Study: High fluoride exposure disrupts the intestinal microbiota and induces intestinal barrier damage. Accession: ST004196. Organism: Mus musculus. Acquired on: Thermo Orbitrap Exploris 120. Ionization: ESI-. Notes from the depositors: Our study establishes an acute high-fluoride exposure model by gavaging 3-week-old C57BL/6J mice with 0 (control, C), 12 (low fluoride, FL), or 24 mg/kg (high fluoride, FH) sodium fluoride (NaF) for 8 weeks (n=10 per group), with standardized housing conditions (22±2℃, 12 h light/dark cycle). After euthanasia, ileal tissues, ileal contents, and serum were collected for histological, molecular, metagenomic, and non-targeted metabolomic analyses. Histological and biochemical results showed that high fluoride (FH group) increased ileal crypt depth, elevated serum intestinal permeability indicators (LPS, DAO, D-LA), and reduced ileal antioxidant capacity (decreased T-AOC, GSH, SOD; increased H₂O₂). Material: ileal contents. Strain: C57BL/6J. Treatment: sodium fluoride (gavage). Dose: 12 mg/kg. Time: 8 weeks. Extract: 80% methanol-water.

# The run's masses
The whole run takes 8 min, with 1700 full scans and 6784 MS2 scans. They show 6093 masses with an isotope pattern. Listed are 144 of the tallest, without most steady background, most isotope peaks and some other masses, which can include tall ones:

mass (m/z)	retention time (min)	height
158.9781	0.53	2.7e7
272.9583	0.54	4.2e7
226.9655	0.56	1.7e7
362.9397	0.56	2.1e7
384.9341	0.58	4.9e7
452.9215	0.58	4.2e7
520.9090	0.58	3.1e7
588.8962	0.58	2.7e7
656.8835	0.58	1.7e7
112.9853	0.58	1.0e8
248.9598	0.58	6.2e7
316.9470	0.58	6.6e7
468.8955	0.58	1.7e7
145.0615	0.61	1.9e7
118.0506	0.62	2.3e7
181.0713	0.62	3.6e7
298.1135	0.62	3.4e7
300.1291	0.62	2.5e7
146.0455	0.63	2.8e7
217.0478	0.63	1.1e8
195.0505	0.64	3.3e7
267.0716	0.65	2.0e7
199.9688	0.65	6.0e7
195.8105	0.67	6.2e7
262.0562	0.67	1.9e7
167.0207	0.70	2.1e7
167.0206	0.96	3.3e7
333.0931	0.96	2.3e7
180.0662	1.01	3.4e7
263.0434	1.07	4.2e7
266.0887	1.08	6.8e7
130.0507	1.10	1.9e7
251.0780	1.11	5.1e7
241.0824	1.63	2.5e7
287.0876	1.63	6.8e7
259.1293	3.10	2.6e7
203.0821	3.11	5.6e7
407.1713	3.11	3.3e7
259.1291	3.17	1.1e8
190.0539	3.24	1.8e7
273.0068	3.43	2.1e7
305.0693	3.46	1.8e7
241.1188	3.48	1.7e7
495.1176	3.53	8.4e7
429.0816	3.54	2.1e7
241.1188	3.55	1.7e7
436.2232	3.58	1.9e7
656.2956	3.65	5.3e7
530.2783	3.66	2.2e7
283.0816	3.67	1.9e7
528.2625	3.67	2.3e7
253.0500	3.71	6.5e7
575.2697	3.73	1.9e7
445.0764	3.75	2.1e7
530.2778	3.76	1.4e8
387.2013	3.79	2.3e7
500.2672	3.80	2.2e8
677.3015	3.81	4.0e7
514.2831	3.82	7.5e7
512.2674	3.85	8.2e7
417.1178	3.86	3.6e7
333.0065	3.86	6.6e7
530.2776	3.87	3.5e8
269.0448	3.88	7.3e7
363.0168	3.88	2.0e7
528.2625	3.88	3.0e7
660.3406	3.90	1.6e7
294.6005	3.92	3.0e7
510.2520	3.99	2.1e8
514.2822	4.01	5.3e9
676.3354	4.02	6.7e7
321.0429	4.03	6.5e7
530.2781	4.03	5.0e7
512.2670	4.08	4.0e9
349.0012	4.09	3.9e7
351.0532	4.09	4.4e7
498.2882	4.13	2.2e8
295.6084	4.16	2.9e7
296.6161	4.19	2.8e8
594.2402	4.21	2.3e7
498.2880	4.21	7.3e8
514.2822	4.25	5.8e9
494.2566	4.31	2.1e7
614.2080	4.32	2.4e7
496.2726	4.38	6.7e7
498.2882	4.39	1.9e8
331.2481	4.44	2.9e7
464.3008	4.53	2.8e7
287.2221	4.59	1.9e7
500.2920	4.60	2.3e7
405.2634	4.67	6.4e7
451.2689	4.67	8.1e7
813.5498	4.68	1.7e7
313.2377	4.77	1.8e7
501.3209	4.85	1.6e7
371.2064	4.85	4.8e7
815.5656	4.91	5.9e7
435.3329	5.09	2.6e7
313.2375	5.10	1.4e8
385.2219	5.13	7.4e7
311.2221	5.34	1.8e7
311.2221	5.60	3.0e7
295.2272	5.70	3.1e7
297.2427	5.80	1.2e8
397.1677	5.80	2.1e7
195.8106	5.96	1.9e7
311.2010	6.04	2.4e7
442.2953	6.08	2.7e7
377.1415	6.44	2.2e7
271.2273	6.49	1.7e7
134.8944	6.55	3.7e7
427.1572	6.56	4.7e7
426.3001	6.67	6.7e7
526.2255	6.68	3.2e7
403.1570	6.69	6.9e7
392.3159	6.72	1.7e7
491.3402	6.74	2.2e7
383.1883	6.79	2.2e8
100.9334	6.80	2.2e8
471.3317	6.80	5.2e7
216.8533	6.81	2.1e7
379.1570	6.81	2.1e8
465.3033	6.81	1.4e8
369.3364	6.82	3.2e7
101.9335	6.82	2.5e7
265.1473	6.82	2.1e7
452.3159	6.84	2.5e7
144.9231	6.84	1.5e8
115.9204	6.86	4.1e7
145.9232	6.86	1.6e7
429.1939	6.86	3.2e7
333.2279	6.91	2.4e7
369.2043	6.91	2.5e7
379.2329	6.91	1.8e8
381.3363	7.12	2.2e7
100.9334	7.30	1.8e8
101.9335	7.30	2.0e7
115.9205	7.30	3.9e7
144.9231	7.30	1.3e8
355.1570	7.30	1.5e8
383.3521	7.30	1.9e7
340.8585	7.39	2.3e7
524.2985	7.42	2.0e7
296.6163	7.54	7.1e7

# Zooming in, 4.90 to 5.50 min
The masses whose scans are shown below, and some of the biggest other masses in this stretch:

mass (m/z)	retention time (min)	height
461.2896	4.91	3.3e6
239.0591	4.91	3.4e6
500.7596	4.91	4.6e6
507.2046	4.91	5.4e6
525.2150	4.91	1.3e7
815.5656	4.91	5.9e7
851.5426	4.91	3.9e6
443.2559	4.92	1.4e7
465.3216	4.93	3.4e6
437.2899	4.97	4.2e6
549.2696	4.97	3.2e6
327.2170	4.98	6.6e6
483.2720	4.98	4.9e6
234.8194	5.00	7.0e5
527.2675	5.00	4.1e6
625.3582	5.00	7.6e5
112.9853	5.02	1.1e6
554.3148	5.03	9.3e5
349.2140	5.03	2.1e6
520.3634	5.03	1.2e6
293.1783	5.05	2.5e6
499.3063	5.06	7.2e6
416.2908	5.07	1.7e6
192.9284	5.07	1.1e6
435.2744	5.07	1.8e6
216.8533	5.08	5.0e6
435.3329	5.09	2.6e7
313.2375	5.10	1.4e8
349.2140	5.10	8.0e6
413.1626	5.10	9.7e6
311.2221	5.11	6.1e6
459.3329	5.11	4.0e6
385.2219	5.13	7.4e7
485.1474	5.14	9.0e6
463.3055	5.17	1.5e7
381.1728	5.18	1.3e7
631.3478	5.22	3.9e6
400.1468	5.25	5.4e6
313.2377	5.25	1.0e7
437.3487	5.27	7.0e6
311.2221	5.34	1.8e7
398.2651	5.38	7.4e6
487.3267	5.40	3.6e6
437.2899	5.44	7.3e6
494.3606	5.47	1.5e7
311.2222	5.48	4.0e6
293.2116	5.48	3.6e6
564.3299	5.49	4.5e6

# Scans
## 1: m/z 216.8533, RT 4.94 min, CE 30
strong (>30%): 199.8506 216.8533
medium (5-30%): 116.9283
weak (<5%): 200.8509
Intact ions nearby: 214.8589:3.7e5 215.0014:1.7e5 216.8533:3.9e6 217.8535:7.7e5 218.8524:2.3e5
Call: Likely inorganic or metal-containing ion. Confidence 0.80.

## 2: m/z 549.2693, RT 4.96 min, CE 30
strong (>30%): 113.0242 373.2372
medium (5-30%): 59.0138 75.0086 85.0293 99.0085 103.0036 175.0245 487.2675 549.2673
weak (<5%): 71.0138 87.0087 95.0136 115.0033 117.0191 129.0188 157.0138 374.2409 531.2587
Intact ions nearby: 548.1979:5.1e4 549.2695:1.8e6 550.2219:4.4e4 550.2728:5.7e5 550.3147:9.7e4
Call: Likely formula C29H42O10 ([M-H]-, ion C29H41O10-). Confidence 0.99.
Assigned peaks:
549.2673 = C29H41O10- (precursor)
373.2372 = C23H33O4-
175.0245 = C6H7O6-
117.0191 = C4H5O4-
113.0242 = C5H5O3-
103.0036 = C3H3O4-
99.0085 = C4H3O3-
95.0136 = C5H3O2-
85.0293 = C4H5O2-
75.0086 = C2H3O3-
71.0138 = C3H3O2-
59.0138 = C2H3O2-

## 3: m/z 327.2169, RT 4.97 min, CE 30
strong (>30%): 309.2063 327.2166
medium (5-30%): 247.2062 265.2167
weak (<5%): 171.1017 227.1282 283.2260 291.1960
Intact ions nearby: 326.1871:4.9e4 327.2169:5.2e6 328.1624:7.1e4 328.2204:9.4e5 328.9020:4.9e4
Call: Likely formula C18H32O5 ([M-H]-, ion C18H31O5-). Confidence 0.99.
Assigned peaks:
327.2166 = C18H31O5- (precursor)
309.2063 = C18H29O4- (loss of H2O)
291.1960 = C18H27O3- (loss of 2 H2O)
265.2167 = C17H29O2- (loss of CH2O3)
247.2062 = C17H27O- (loss of CH4O4)
227.1282 = C12H19O4-

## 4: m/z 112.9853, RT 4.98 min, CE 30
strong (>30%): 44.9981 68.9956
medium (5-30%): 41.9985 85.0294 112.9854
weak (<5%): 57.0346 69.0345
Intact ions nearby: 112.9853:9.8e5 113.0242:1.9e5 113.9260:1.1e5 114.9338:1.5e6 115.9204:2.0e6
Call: Ion formula C2F3O2-; adduct and structure open. Some main peaks are unassigned, so the spectrum may be mixed.

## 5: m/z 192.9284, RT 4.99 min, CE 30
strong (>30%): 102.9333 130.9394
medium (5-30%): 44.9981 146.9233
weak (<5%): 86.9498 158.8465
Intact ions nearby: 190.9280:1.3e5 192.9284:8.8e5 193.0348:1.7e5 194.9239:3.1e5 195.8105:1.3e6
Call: Likely inorganic or metal-containing ion. Confidence 0.80.

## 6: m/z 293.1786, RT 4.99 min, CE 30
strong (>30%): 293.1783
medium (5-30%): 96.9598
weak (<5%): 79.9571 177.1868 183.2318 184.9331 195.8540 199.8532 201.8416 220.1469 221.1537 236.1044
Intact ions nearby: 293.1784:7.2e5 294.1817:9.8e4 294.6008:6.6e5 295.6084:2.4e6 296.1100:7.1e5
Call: [M-H]- of C14H30O4S; probably Myristyl sulfate, CCCCCCCCCCCCCCOS(=O)(=O)O or a near isomer. Confidence 0.75. Likely class: Organic sulfuric acids and derivatives. A better scan would help confirm this.
Assigned peaks:
293.1783 = C14H29O4S- (precursor)
221.1537 = C14H21O2-
96.9598 = HO4S-

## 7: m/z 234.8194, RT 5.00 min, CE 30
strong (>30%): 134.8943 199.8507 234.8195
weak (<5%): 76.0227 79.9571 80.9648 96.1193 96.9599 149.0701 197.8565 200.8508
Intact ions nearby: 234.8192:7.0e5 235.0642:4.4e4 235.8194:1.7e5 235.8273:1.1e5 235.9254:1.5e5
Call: Likely inorganic or metal-containing ion. Confidence 0.80.

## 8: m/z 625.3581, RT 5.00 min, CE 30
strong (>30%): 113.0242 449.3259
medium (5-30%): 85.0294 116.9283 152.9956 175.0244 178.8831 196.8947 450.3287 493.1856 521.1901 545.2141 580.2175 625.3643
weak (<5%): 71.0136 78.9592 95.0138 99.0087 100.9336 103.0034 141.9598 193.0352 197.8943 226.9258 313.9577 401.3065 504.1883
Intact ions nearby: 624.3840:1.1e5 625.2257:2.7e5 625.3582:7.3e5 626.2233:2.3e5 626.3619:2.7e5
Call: Neutral losses: C6H8O6 to 449.3259.

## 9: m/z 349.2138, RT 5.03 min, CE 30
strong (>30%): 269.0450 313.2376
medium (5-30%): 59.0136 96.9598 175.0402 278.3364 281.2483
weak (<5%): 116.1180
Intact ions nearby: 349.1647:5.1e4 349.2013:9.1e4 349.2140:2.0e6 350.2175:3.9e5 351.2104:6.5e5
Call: Likely formula C18H34O4 ([M+Cl]-, ion C18H34ClO4-). Confidence 0.78. Likely class: Fatty Acyls.
Assigned peaks:
313.2376 = C18H33O4- (loss of HCl)
281.2483 = C18H33O2- (loss of HClO2)
59.0136 = C2H3O2-
Candidates for C18H34O4 [M+Cl]-, with the chance of each:
9-hydroxy-9-(5-pentyloxolan-2-yl)nonanoic acid, CCCCCC1CCC(C(O)CCCCCCCC(=O)O)O1: 0.10
other: 0.90

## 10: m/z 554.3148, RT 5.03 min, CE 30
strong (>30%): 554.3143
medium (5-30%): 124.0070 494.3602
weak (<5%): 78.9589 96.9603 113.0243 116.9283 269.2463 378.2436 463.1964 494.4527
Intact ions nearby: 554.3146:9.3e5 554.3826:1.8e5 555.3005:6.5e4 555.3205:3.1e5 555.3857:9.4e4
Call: Ion formula probably C29H48NO7S-. A better scan would help confirm this.

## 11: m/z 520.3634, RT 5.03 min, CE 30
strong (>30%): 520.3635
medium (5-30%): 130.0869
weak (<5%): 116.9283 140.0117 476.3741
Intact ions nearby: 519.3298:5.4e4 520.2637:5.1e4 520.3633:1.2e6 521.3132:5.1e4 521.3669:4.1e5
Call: Tentatively CCC(C)C(NC(=O)CCC(C)C1CCC2C3CC(O)C4CC(O)CCC4(C)C3CC(O)C12C)C(=O)O or a related isomer (C30H51NO6, [M-H]-). Confidence 0.51.
Assigned peaks:
520.3635 = C30H50NO6- (precursor)
476.3741 = C29H50NO4- (loss of CO2)
140.0117 = C6H4O4-•
130.0869 = C6H12NO2-
Candidates for C30H51NO6 [M-H]-, with the chance of each:
CCC(C)C(NC(=O)CCC(C)C1CCC2C3CC(O)C4CC(O)CCC4(C)C3CC(O)C12C)C(=O)O: 0.37
Leucocholic acid, CC(C)CC(NC(=O)CCC(C)C1CCC2C3C(O)CC4CC(O)CCC4(C)C3CC(O)C12C)C(=O)O: 0.11
Ile-CA, CCC(C)C(NC(=O)CCC(C)C1CCC2C3C(O)CC4CC(O)CCC4(C)C3CC(O)C12C)C(=O)O: 0.07
CC(C)CC(NC(=O)CCC(C)C1CCC2C3C(O)C(O)C4CC(O)CCC4(C)C3CCC12C)C(=O)O (in silico): 0.03
other: 0.42

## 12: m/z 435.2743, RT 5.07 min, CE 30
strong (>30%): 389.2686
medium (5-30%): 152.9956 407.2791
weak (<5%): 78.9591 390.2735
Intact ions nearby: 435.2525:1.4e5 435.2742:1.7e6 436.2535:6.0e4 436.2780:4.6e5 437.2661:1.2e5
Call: Ion formula C25H39O6-; adduct and structure open. Confidence 1.00.
Assigned peaks:
407.2791 = C24H39O5- (loss of CO)
389.2686 = C24H37O4- (loss of CH2O2)

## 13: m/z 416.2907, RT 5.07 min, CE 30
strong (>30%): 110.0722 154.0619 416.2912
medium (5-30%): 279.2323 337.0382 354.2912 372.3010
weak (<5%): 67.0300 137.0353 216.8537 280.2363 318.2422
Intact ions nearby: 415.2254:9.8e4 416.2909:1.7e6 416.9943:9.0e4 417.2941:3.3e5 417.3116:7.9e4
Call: Likely formula C24H39N3O3 ([M-H]-, ion C24H38N3O3-). Confidence 0.98.
Assigned peaks:
416.2912 = C24H38N3O3- (precursor)
372.3010 = C23H38N3O- (loss of CO2)
354.2912 = C23H36N3- (loss of CH2O3)
318.2422 = C20H32NO2- (loss of C4H6N2O)
279.2323 = C18H31O2-
154.0619 = C6H8N3O2-
110.0722 = C5H8N3-
Candidates for C24H39N3O3 [M-H]-, with the chance of each:
His-C18:2, CCCCCC=CCC=CCCCCCCCC(=O)NC(Cc1ncc[nH]1)C(=O)O: 0.17
other: 0.83

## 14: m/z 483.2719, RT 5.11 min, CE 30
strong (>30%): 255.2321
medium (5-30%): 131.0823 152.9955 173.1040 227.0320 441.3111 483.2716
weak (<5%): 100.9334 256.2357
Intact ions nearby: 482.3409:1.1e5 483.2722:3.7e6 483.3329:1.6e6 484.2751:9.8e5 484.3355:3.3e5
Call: Lipid: LPG 16:0 (C22H45O9P, [M-H]-).
Assigned peaks:
483.2716 = C22H44O9P- (precursor)
255.2321 = C16H31O2-
227.0320 = C6H12O7P-
152.9955 = C3H6O5P-

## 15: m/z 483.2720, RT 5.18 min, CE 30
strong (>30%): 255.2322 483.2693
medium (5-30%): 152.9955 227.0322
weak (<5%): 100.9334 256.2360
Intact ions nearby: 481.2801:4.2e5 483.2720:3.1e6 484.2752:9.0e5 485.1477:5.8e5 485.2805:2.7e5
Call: LPG 16:0, C22H45O9P, [M-H]-; lysophosphatidylglycerol by its class-specific fragments. The spectrum gives chain length, not branching or attachment site.
Assigned peaks:
483.2693 = C22H44O9P- (precursor)
255.2322 = C16H31O2-
227.0322 = C6H12O7P-
152.9955 = C3H6O5P-

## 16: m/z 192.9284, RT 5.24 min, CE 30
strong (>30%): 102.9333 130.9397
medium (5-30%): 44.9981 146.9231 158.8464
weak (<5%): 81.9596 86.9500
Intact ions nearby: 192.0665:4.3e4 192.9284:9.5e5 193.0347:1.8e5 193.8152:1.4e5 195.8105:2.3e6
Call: Likely inorganic or metal-containing ion. Confidence 0.80.

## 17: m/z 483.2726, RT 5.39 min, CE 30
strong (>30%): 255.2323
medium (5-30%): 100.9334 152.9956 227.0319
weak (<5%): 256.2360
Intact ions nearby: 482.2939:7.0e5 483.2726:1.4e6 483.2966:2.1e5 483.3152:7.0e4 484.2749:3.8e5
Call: LPG 16:0, C22H45O9P, [M-H]-; lysophosphatidylglycerol by its class-specific fragments.
Assigned peaks:
255.2323 = C16H31O2-
227.0319 = C6H12O7P-
152.9956 = C3H6O5P-

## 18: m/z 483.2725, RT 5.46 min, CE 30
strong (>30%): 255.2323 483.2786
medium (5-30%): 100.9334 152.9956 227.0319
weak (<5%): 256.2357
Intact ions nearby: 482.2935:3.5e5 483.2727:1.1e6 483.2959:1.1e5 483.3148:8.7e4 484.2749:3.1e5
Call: lysophosphatidylglycerol; LPG 16:0; C22H45O9P; [M-H]-. The spectrum gives chain length, not branching or attachment site.
Assigned peaks:
255.2323 = C16H31O2-
227.0319 = C6H12O7P-
152.9956 = C3H6O5P-

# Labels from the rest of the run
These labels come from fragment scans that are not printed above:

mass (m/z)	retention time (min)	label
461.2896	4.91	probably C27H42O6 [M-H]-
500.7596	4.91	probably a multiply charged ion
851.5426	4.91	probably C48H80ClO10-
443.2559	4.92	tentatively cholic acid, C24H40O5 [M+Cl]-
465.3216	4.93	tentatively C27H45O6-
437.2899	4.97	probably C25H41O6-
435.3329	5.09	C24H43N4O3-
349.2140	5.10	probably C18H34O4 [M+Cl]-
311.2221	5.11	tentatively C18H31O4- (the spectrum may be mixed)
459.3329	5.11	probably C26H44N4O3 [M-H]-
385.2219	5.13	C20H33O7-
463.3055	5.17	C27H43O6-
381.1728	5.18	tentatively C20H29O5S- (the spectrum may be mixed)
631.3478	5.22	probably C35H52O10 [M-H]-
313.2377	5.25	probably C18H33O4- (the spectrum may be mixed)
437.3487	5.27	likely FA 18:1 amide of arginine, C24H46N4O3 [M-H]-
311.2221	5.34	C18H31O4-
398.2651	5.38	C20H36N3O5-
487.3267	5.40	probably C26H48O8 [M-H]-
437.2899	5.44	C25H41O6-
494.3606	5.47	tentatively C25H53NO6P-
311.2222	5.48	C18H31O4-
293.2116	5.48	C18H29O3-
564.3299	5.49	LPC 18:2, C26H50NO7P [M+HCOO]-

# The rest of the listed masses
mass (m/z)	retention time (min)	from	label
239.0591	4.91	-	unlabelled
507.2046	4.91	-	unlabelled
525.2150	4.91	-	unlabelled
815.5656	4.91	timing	probably [2M-H]- of the molecule that gives 443.2559 (tentatively cholic acid)
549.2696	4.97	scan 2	probably C29H42O10 [M-H]-
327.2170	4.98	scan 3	probably C18H32O5 [M-H]-
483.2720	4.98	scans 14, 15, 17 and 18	LPG 16:0, C22H45O9P [M-H]-
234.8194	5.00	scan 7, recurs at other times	probably an inorganic or metal-containing ion (perhaps background, or a peak's tail)
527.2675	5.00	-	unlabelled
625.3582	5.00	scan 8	unlabelled
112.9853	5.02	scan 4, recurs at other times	probably C2F3O2- (the spectrum may be mixed) (perhaps background, or a peak's tail)
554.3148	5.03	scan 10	tentatively C29H48NO7S-
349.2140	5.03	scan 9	probably C18H34O4 [M+Cl]-
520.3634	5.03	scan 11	tentatively CCC(C)C(NC(=O)CCC(C)C1CCC2C3CC(O)C4CC(O)CCC4(C)C3CC(O)C12C)C(=O)O or an isomer, C30H51NO6 [M-H]-
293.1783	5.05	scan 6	likely Myristyl sulfate or an isomer, C14H30O4S [M-H]-, usually a lab contaminant
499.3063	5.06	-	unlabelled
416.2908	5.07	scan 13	probably C24H39N3O3 [M-H]-
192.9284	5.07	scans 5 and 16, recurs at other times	probably an inorganic or metal-containing ion (perhaps background, or a peak's tail)
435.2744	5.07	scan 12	C25H39O6-
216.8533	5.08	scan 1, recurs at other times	probably an inorganic or metal-containing ion (perhaps background, or a peak's tail)
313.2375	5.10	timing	probably [M-H]- of the molecule that gives 349.2140 (C18H34O4)
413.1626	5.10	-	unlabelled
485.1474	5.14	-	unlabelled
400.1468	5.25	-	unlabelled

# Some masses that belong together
- At 4.92 min, 2 masses probably come from one molecule, tentatively cholic acid (C24H40O5): 443.2559 [M+Cl]- and 815.5656 [2M-H]-.
- At 5.10 min, 2 masses probably come from one molecule, C18H34O4: 349.2140 [M+Cl]- and 313.2375 [M-H]-.